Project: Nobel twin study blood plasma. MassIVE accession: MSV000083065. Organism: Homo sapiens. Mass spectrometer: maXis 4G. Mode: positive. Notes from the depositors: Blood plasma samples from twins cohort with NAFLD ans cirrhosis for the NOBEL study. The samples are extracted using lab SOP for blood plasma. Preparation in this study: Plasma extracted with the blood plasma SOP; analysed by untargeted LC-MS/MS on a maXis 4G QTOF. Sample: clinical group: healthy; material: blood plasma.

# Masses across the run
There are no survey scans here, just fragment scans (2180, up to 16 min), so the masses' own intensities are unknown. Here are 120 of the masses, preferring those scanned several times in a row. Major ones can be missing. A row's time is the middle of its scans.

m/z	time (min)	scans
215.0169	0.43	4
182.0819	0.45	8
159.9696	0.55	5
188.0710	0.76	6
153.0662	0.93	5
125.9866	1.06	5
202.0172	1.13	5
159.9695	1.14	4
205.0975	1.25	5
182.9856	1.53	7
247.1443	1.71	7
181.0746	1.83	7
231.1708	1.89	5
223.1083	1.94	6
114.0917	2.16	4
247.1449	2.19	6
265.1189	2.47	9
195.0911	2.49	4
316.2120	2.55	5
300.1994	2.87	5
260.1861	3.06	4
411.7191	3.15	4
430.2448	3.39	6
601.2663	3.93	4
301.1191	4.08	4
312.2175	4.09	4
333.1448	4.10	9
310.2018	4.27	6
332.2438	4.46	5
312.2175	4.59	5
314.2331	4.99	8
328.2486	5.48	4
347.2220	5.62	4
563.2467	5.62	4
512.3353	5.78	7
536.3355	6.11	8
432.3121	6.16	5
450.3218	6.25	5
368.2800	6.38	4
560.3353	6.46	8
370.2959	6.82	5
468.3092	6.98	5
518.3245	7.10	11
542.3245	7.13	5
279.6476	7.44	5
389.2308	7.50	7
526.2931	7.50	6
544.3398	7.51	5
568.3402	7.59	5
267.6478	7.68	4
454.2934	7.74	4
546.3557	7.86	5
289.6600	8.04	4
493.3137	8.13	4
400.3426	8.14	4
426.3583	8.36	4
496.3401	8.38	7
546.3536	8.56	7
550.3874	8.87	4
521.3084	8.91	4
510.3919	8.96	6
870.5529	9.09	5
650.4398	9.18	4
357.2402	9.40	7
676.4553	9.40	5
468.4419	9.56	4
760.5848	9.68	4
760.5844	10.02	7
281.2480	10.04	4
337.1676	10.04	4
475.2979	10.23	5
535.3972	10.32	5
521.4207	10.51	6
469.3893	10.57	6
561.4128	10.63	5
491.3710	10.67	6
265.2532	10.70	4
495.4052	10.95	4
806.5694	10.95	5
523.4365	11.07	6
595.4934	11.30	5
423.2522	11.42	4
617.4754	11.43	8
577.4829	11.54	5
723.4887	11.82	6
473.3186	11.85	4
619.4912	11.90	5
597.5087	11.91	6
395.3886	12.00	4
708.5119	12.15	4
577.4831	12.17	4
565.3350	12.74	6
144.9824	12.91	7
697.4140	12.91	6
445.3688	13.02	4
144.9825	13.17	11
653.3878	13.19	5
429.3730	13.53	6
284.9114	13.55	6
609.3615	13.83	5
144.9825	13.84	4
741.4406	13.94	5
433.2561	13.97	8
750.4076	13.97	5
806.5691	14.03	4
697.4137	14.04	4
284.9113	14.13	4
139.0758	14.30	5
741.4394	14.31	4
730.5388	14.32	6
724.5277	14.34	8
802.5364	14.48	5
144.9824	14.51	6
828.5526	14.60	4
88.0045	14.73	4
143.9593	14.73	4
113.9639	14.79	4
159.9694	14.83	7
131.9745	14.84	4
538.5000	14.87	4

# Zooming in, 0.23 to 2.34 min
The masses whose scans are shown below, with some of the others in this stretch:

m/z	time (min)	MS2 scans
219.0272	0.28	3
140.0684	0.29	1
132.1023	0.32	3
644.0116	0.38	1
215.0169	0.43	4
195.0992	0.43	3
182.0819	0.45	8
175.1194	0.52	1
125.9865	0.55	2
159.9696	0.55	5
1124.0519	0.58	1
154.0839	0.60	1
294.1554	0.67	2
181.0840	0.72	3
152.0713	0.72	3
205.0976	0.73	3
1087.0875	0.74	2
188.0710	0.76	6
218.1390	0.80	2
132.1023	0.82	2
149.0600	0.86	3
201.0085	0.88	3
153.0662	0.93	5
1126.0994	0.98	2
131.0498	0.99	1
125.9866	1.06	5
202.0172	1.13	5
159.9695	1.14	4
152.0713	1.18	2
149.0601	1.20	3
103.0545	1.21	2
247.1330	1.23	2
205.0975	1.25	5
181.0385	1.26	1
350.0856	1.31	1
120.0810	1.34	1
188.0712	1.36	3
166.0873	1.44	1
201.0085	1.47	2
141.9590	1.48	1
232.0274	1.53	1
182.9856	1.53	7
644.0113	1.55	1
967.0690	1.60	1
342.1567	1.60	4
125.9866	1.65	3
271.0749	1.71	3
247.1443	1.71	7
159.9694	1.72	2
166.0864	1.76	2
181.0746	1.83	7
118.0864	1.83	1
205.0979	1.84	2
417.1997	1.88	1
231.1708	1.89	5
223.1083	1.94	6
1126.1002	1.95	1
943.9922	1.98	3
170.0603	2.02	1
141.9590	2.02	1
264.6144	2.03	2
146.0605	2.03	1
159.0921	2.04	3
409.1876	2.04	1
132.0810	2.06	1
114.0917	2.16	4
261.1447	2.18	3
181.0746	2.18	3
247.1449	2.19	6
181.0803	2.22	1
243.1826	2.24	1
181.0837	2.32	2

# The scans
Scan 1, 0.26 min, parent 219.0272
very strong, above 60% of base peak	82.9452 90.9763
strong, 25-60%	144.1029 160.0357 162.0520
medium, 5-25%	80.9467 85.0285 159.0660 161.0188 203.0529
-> Small ions: 85.0285 C4H5O2+. Formula: undetermined. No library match.

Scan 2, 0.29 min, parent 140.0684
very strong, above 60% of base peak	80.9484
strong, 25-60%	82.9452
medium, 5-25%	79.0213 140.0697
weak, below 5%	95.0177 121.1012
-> Tentative composition C5H11NNaO2+. Another ion of the same compound would help confirm this. Much of the strong signal is not assigned to this ion.

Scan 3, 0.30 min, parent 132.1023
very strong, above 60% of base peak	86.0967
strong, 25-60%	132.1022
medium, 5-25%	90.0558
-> C6H14NO2+; most likely C6H13NO2 as [M+H]+. No structure assigned.
Peak formulas, by exact mass:
  86.0967 = C5H12N+
  90.0558 = C3H8NO2+
  132.1022 = C6H14NO2+ precursor
Possible structures for C6H13NO2 [M+H]+ (probability):
  2-(propylamino)propanoic acid, CCCNC(C)C(=O)O 0.10
  Leucine, CC(C)CC(N)C(=O)O 0.09
  none of these 0.81

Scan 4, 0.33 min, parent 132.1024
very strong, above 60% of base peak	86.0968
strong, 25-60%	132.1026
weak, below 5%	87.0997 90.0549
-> C6H14NO2+; most likely C6H13NO2 as [M+H]+. No structure assigned.
Peak formulas, by exact mass:
  86.0968 = C5H12N+
  90.0549 = C3H8NO2+
  132.1026 = C6H14NO2+ precursor
Possible structures for C6H13NO2 [M+H]+ (probability):
  2-(propylamino)propanoic acid, CCCNC(C)C(=O)O 0.10
  Leucine, CC(C)CC(N)C(=O)O 0.09
  none of these 0.81

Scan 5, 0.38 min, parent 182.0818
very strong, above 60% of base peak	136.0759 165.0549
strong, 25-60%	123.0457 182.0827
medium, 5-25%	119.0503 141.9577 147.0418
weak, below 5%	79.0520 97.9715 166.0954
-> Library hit: Tyrosine; C9H11NO3; [M+H]+; NC(Cc1ccc(O)cc1)C(=O)O.
Peak formulas, by exact mass:
  119.0503 = C8H7O+
  136.0759 = C8H10NO+
  165.0549 = C9H9O3+
  182.0827 = C9H12NO3+ precursor

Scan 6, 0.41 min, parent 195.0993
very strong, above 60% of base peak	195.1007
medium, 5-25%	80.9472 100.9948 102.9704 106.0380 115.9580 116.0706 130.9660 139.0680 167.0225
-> Tentative composition C9H16NaO3+. A better scan would help confirm this.

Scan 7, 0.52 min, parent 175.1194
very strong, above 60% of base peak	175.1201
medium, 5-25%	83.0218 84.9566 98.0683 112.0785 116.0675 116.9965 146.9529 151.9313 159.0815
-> Tentative composition C6H15N4O2+. A better scan would help confirm this. Much of the strong signal is not assigned to this ion.

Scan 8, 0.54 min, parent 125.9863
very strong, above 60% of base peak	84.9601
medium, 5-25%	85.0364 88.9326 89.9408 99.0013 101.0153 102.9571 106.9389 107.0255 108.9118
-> Likely inorganic or metal-containing ion.

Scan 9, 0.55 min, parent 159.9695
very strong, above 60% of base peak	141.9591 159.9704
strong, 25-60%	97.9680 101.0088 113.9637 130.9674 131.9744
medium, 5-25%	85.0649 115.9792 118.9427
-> Likely inorganic or metal-containing ion.

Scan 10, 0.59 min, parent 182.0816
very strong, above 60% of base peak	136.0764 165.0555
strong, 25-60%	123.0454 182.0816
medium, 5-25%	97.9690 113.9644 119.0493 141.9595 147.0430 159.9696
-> [M+H]+ of C9H11NO3: Tyrosine, NC(Cc1ccc(O)cc1)C(=O)O. A better scan would help confirm this.
Peak formulas, by exact mass:
  119.0493 = C8H7O+
  136.0764 = C8H10NO+ tyrosine immonium
  165.0555 = C9H9O3+
  182.0816 = C9H12NO3+ precursor
Possible structures for C9H11NO3 [M+H]+ (probability):
  Tyrosine, NC(Cc1ccc(O)cc1)C(=O)O 0.91
  none of these 0.09

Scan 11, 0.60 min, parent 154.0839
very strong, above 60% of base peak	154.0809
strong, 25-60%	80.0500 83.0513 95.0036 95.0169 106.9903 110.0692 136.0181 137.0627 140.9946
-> Tentative composition C6H13NNaO2+. A better scan would help confirm this.

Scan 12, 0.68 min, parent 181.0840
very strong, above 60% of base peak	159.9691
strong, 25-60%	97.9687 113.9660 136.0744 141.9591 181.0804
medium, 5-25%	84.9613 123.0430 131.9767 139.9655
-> Likely inorganic or metal-containing ion.

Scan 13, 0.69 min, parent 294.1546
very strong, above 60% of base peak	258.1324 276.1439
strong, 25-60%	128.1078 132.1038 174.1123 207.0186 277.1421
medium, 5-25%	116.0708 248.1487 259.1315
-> Tentative composition C12H24NO7+. Much of the strong signal is not assigned to this ion.

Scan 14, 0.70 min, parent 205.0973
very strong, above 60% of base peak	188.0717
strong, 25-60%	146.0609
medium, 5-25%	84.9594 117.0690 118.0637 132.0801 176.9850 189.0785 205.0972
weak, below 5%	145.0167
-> C11H13N2O2+; most likely C11H12N2O2 as [M+H]+. No structure assigned. A better scan would help confirm this.
Peak formulas, by exact mass:
  132.0801 = C9H10N+
  146.0609 = C9H8NO+
  188.0717 = C11H10NO2+
  189.0785 = C11H11NO2+•
  205.0972 = C11H13N2O2+ precursor
Possible structures for C11H12N2O2 [M+H]+ (probability):
  Tryptophan, NC(Cc1c[nH]c2ccccc12)C(=O)O 0.16
  2-(1H-indol-3-ylmethylamino)acetic acid, O=C(O)CNCc1c[nH]c2ccccc12 0.11
  none of these 0.73

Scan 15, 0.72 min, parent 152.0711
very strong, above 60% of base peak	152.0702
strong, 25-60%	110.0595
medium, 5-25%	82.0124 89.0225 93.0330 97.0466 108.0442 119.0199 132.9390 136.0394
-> C8H10NO2+; most likely C8H9NO2 as [M+H]+. No structure assigned.
Peak formulas, by exact mass:
  93.0330 = C6H5O+
  108.0442 = C6H6NO+
  110.0595 = C6H8NO+
  136.0394 = C7H6NO2+
  152.0702 = C8H10NO2+ precursor
Possible structures for C8H9NO2 [M+H]+ (probability):
  Acetaminophen, CC(=O)Nc1ccc(O)cc1 0.31
  3-Acetamidophenol, CC(=O)Nc1cccc(O)c1 0.11
  N-[(E)-2-(furan-3-yl)ethenyl]acetamide, CC(=O)NC=Cc1ccoc1 0.04
  none of these 0.54

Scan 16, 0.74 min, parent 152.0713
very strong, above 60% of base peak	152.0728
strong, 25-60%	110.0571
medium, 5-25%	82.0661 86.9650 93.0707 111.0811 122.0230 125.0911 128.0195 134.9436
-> Small ions: 93.0707 C7H9+, 82.0661 C5H8N+. Formula: undetermined. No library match.

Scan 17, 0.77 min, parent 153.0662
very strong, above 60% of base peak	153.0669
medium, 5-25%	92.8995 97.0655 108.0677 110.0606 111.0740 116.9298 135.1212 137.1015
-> C7H9N2O2+; most likely C7H8N2O2 as [M+H]+. No structure assigned.
Peak formulas, by exact mass:
  97.0655 = C6H9O+
  108.0677 = C6H8N2+•
  110.0606 = C6H8NO+
  153.0669 = C7H9N2O2+ precursor
Possible structures for C7H8N2O2 [M+H]+ (probability):
  N1-Methyl-2-pyridone-5-carboxamide, Cn1cc(C(N)=O)ccc1=O 0.33
  none of these 0.67

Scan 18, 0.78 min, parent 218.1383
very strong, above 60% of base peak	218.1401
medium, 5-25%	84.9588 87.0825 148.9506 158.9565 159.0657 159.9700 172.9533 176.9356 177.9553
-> The ion is C10H20NO4+. A better scan would help confirm this.

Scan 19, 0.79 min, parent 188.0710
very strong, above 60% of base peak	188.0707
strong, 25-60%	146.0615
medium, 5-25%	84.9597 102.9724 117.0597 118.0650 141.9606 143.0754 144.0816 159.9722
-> Comes out with scan 14, and together they fit one molecule, C11H12N2O2, as [M+H]+ there and [M+H-NH3]+ here. So this ion is probably C11H10NO2+.

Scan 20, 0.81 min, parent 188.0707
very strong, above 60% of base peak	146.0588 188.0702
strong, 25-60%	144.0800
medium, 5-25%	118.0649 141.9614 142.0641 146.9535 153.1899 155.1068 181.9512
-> Appears at about the same time as scan 14, and the two masses fit one molecule, C11H12N2O2, as [M+H]+ there and [M+H-NH3]+ here. That would make the ion C11H10NO2+.

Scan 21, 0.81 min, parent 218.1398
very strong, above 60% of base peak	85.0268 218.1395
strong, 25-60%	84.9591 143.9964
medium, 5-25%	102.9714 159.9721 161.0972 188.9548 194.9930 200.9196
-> The ion is C10H20NO4+. A better scan would help confirm this. Much of the strong signal is not assigned to this ion.

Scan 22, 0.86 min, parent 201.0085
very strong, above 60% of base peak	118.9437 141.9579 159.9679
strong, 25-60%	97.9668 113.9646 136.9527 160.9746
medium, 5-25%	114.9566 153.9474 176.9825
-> Likely inorganic or metal-containing ion.

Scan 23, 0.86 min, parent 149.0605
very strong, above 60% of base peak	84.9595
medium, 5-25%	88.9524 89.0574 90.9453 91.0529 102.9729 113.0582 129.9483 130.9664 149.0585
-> Tentative composition C9H9O2+. A better scan would help confirm this. Much of the strong signal is not assigned to this ion.

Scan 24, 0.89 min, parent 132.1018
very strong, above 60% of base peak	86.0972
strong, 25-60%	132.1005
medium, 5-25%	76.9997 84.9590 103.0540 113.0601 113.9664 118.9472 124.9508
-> Tentatively Leucine, CC(C)CC(N)C(=O)O or a related isomer (C6H13NO2, [M+H]+).
Peak formulas, by exact mass:
  86.0972 = C5H12N+

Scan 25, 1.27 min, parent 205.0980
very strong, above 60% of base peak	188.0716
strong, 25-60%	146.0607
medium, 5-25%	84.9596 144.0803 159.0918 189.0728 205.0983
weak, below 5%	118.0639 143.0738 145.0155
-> C11H12N2O2, [M+H]+: Tryptophan or an isomer (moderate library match). NC(Cc1c[nH]c2ccccc12)C(=O)O Could also be O=C(O)CNCc1c[nH]c2ccccc12.
Peak formulas, by exact mass:
  144.0803 = C10H10N+
  146.0607 = C9H8NO+
  159.0918 = C10H11N2+
  188.0716 = C11H10NO2+
  205.0983 = C11H13N2O2+ precursor

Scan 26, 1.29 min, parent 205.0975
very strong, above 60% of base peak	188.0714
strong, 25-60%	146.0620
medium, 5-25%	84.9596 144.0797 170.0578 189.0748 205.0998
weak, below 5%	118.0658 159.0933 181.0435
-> Putatively Tryptophan (C11H12N2O2, [M+H]+): c1[nH]c2ccccc2c1CC(N)C(=O)O The spectrum does not separate it from O=C(O)CNCc1c[nH]c2ccccc12.
Peak formulas, by exact mass:
  118.0658 = C8H8N+
  188.0714 = C11H10NO2+
  205.0998 = C11H13N2O2+ precursor

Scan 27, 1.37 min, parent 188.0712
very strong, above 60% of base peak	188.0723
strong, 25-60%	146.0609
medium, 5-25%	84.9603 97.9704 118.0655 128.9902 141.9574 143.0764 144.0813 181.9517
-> The ion is C11H10NO2+.
Peak formulas, by exact mass:
  118.0655 = C8H8N+
  144.0813 = C10H10N+
  146.0609 = C9H8NO+
  188.0723 = C11H10NO2+ precursor

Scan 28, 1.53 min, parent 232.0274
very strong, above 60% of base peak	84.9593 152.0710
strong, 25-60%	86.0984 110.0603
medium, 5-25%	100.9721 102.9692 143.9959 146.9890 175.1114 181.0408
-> Tentative composition C8H10NO5S+. Much of the strong signal is not assigned to this ion.

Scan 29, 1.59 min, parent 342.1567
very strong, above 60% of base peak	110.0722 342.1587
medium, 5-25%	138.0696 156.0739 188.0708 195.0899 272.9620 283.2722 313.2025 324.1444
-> The ion is C17H20N5O3+.
Peak formulas, by exact mass:
  110.0722 = C5H8N3+
  188.0708 = C11H10NO2+
  195.0899 = C10H13NO3+•
  342.1587 = C17H20N5O3+ precursor

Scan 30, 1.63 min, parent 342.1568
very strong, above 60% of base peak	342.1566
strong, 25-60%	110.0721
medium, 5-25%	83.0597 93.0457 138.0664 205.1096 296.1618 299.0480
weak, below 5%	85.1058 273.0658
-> The ion is C17H20N5O3+.
Peak formulas, by exact mass:
  83.0597 = C4H7N2+
  93.0457 = C5H5N2+
  110.0721 = C5H8N3+
  138.0664 = C6H8N3O+
  205.1096 = C10H13N4O+
  342.1566 = C17H20N5O3+ precursor

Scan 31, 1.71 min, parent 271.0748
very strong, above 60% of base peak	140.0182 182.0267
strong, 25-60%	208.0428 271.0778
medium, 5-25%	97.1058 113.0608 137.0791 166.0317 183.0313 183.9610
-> C11H15N2O4S+; most likely C11H14N2O4S as [M+H]+. No structure assigned. A better scan would help confirm this.
Peak formulas, by exact mass:
  113.0608 = C6H9O2+
  166.0317 = C8H8NOS+
  182.0267 = C8H8NO2S+
  208.0428 = C10H10NO2S+
  271.0778 = C11H15N2O4S+ precursor
Possible structures for C11H14N2O4S [M+H]+ (probability):
  3-(Cystein-S-yl)paracetamol, CC(=O)Nc1ccc(O)c(SCC(N)C(=O)O)c1 0.28
  CC(=O)Nc1ccc(O)cc1SCC(N)C(=O)O 0.07
  CC(=O)Nc1ccc(SCC(N)C(=O)O)cc1O (in silico) 0.03
  none of these 0.62

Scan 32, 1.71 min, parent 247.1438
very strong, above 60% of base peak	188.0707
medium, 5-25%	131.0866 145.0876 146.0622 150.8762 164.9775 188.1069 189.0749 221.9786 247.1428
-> The ion is C14H19N2O2+.
Peak formulas, by exact mass:
  131.0866 = C10H11+
  188.0707 = C11H10NO2+
  188.1069 = C12H14NO+
  247.1428 = C14H19N2O2+ precursor

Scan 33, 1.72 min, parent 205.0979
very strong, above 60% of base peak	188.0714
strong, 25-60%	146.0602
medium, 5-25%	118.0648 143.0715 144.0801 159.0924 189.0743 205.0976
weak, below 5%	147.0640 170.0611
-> Neutral formula C11H12N2O2 ([M+H]+); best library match Tryptophan, SMILES NC(Cc1c[nH]c2ccccc12)C(=O)O. The spectrum does not separate it from O=C(O)CNCc1c[nH]c2ccccc12.
Peak formulas, by exact mass:
  118.0648 = C8H8N+
  144.0801 = C10H10N+
  146.0602 = C9H8NO+
  159.0924 = C10H11N2+
  170.0611 = C11H8NO+
  188.0714 = C11H10NO2+
  205.0976 = C11H13N2O2+ precursor

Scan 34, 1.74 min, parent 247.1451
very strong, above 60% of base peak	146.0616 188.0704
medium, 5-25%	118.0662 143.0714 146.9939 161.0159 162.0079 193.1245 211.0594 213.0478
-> The ion is C14H19N2O2+.
Peak formulas, by exact mass:
  118.0662 = C8H8N+
  188.0704 = C11H10NO2+

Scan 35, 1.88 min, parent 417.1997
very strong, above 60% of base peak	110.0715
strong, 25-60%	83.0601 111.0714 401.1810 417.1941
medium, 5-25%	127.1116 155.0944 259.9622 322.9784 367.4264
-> Small ions: 110.0715 C5H8N3+, 83.0601 C4H7N2+. Commonly read as 110.0715 (histidine immonium), though other structures fit. Formula: undetermined. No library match.

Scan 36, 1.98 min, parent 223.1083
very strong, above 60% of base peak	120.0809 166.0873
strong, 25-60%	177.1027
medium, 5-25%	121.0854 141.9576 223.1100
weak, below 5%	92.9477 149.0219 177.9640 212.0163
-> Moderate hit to Glycyl-L-phenylalanine, NCC(=O)NC(Cc1ccccc1)C(=O)O; C11H14N2O3 as [M+H]+. The formula is firmer than the structure.
Peak formulas, by exact mass:
  120.0809 = C8H10N+
  166.0873 = C9H12NO2+
  177.1027 = C10H13N2O+
  223.1100 = C11H15N2O3+ precursor

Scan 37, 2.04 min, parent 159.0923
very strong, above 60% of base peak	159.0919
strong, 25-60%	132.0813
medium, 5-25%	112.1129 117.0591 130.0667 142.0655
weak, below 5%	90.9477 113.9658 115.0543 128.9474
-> C10H11N2+; most likely C10H10N2 as [M+H]+. No structure assigned.
Peak formulas, by exact mass:
  115.0543 = C9H7+
  132.0813 = C9H10N+
  142.0655 = C10H8N+
  159.0919 = C10H11N2+ precursor
Possible structures for C10H10N2 [M+H]+ (probability):
  1,5-Naphthalenediamine, Nc1cccc2c(N)cccc12 0.26
  none of these 0.74

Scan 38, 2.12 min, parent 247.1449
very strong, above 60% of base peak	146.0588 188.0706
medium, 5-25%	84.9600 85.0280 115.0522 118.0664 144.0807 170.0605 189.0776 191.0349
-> The ion is C14H19N2O2+.
Peak formulas, by exact mass:
  85.0280 = C4H5O2+
  144.0807 = C10H10N+
  170.0605 = C11H8NO+
  188.0706 = C11H10NO2+

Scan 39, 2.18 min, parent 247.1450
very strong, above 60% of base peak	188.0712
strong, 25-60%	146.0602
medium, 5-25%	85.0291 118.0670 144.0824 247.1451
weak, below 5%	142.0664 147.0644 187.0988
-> The ion is C14H19N2O2+.
Peak formulas, by exact mass:
  85.0291 = C4H5O2+
  146.0602 = C9H8NO+
  188.0712 = C11H10NO2+
  247.1451 = C14H19N2O2+ precursor

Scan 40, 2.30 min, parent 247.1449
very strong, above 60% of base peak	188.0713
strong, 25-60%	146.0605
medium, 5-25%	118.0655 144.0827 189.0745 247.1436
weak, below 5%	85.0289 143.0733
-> The ion is C14H19N2O2+.
Peak formulas, by exact mass:
  118.0655 = C8H8N+
  146.0605 = C9H8NO+
  188.0713 = C11H10NO2+
  247.1436 = C14H19N2O2+ precursor

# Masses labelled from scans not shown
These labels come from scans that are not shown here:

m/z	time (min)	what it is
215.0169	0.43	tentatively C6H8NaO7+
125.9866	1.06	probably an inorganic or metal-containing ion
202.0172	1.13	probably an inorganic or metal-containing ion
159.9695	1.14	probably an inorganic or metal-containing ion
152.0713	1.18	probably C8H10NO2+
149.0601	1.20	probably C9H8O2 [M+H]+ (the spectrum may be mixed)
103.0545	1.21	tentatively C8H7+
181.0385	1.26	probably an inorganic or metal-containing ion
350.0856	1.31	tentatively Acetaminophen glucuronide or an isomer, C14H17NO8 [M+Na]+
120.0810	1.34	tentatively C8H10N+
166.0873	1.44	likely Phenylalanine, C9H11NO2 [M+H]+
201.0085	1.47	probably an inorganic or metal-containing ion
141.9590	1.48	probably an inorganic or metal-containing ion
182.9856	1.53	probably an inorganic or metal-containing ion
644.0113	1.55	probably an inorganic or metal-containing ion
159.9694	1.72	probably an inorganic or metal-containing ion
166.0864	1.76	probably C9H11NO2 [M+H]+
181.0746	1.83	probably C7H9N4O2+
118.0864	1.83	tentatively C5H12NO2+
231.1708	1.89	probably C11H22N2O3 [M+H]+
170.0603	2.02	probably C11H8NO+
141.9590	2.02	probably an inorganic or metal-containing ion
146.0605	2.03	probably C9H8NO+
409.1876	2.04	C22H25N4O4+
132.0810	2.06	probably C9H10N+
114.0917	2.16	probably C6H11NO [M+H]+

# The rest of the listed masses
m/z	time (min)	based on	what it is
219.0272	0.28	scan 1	unassigned
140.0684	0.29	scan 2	tentatively C5H11NNaO2+ (the spectrum may be mixed)
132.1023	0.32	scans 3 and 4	probably C6H13NO2 [M+H]+
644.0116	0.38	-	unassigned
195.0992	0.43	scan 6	tentatively C9H16NaO3+
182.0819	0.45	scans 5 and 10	putatively Tyrosine, C9H11NO3 [M+H]+
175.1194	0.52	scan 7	tentatively C6H15N4O2+ (the spectrum may be mixed)
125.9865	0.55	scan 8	probably an inorganic or metal-containing ion
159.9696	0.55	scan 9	probably an inorganic or metal-containing ion
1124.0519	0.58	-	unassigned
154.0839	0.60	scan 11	tentatively C6H13NNaO2+
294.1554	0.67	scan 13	tentatively C12H24NO7+ (the spectrum may be mixed)
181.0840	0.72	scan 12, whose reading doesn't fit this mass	unassigned
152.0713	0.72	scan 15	probably C8H9NO2 [M+H]+
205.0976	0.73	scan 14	probably C11H12N2O2 [M+H]+
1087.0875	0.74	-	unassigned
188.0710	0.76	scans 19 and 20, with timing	probably [M+H-NH3]+ of the molecule that gives 205.0976 (C11H12N2O2)
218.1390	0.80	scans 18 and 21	probably C10H20NO4+
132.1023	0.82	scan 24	tentatively Leucine or an isomer, C6H13NO2 [M+H]+
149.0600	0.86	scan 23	tentatively C9H9O2+ (the spectrum may be mixed)
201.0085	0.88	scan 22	probably an inorganic or metal-containing ion
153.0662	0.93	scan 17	probably C7H8N2O2 [M+H]+
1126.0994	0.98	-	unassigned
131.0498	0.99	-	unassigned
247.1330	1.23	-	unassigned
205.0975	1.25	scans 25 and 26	putatively Tryptophan or an isomer, C11H12N2O2 [M+H]+
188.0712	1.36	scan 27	C11H10NO2+
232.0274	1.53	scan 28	tentatively C8H10NO5S+ (the spectrum may be mixed)
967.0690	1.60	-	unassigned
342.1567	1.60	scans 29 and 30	C17H20N5O3+
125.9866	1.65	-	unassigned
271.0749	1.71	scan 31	probably C11H14N2O4S [M+H]+
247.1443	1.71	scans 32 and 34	C14H19N2O2+
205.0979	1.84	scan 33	putatively Tryptophan or an isomer, C11H12N2O2 [M+H]+
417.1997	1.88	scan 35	unassigned
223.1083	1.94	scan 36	tentatively Glycyl-L-phenylalanine or an isomer, C11H14N2O3 [M+H]+
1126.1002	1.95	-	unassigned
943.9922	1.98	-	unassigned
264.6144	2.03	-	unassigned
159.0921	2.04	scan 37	probably C10H10N2 [M+H]+
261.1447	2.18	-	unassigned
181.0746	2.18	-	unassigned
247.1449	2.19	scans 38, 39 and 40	C14H19N2O2+
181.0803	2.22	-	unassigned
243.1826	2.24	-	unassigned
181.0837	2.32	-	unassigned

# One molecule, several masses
- At 0.73 min, 2 masses probably come from one molecule, C11H12N2O2: 205.0976 [M+H]+ and 188.0710 [M+H-NH3]+.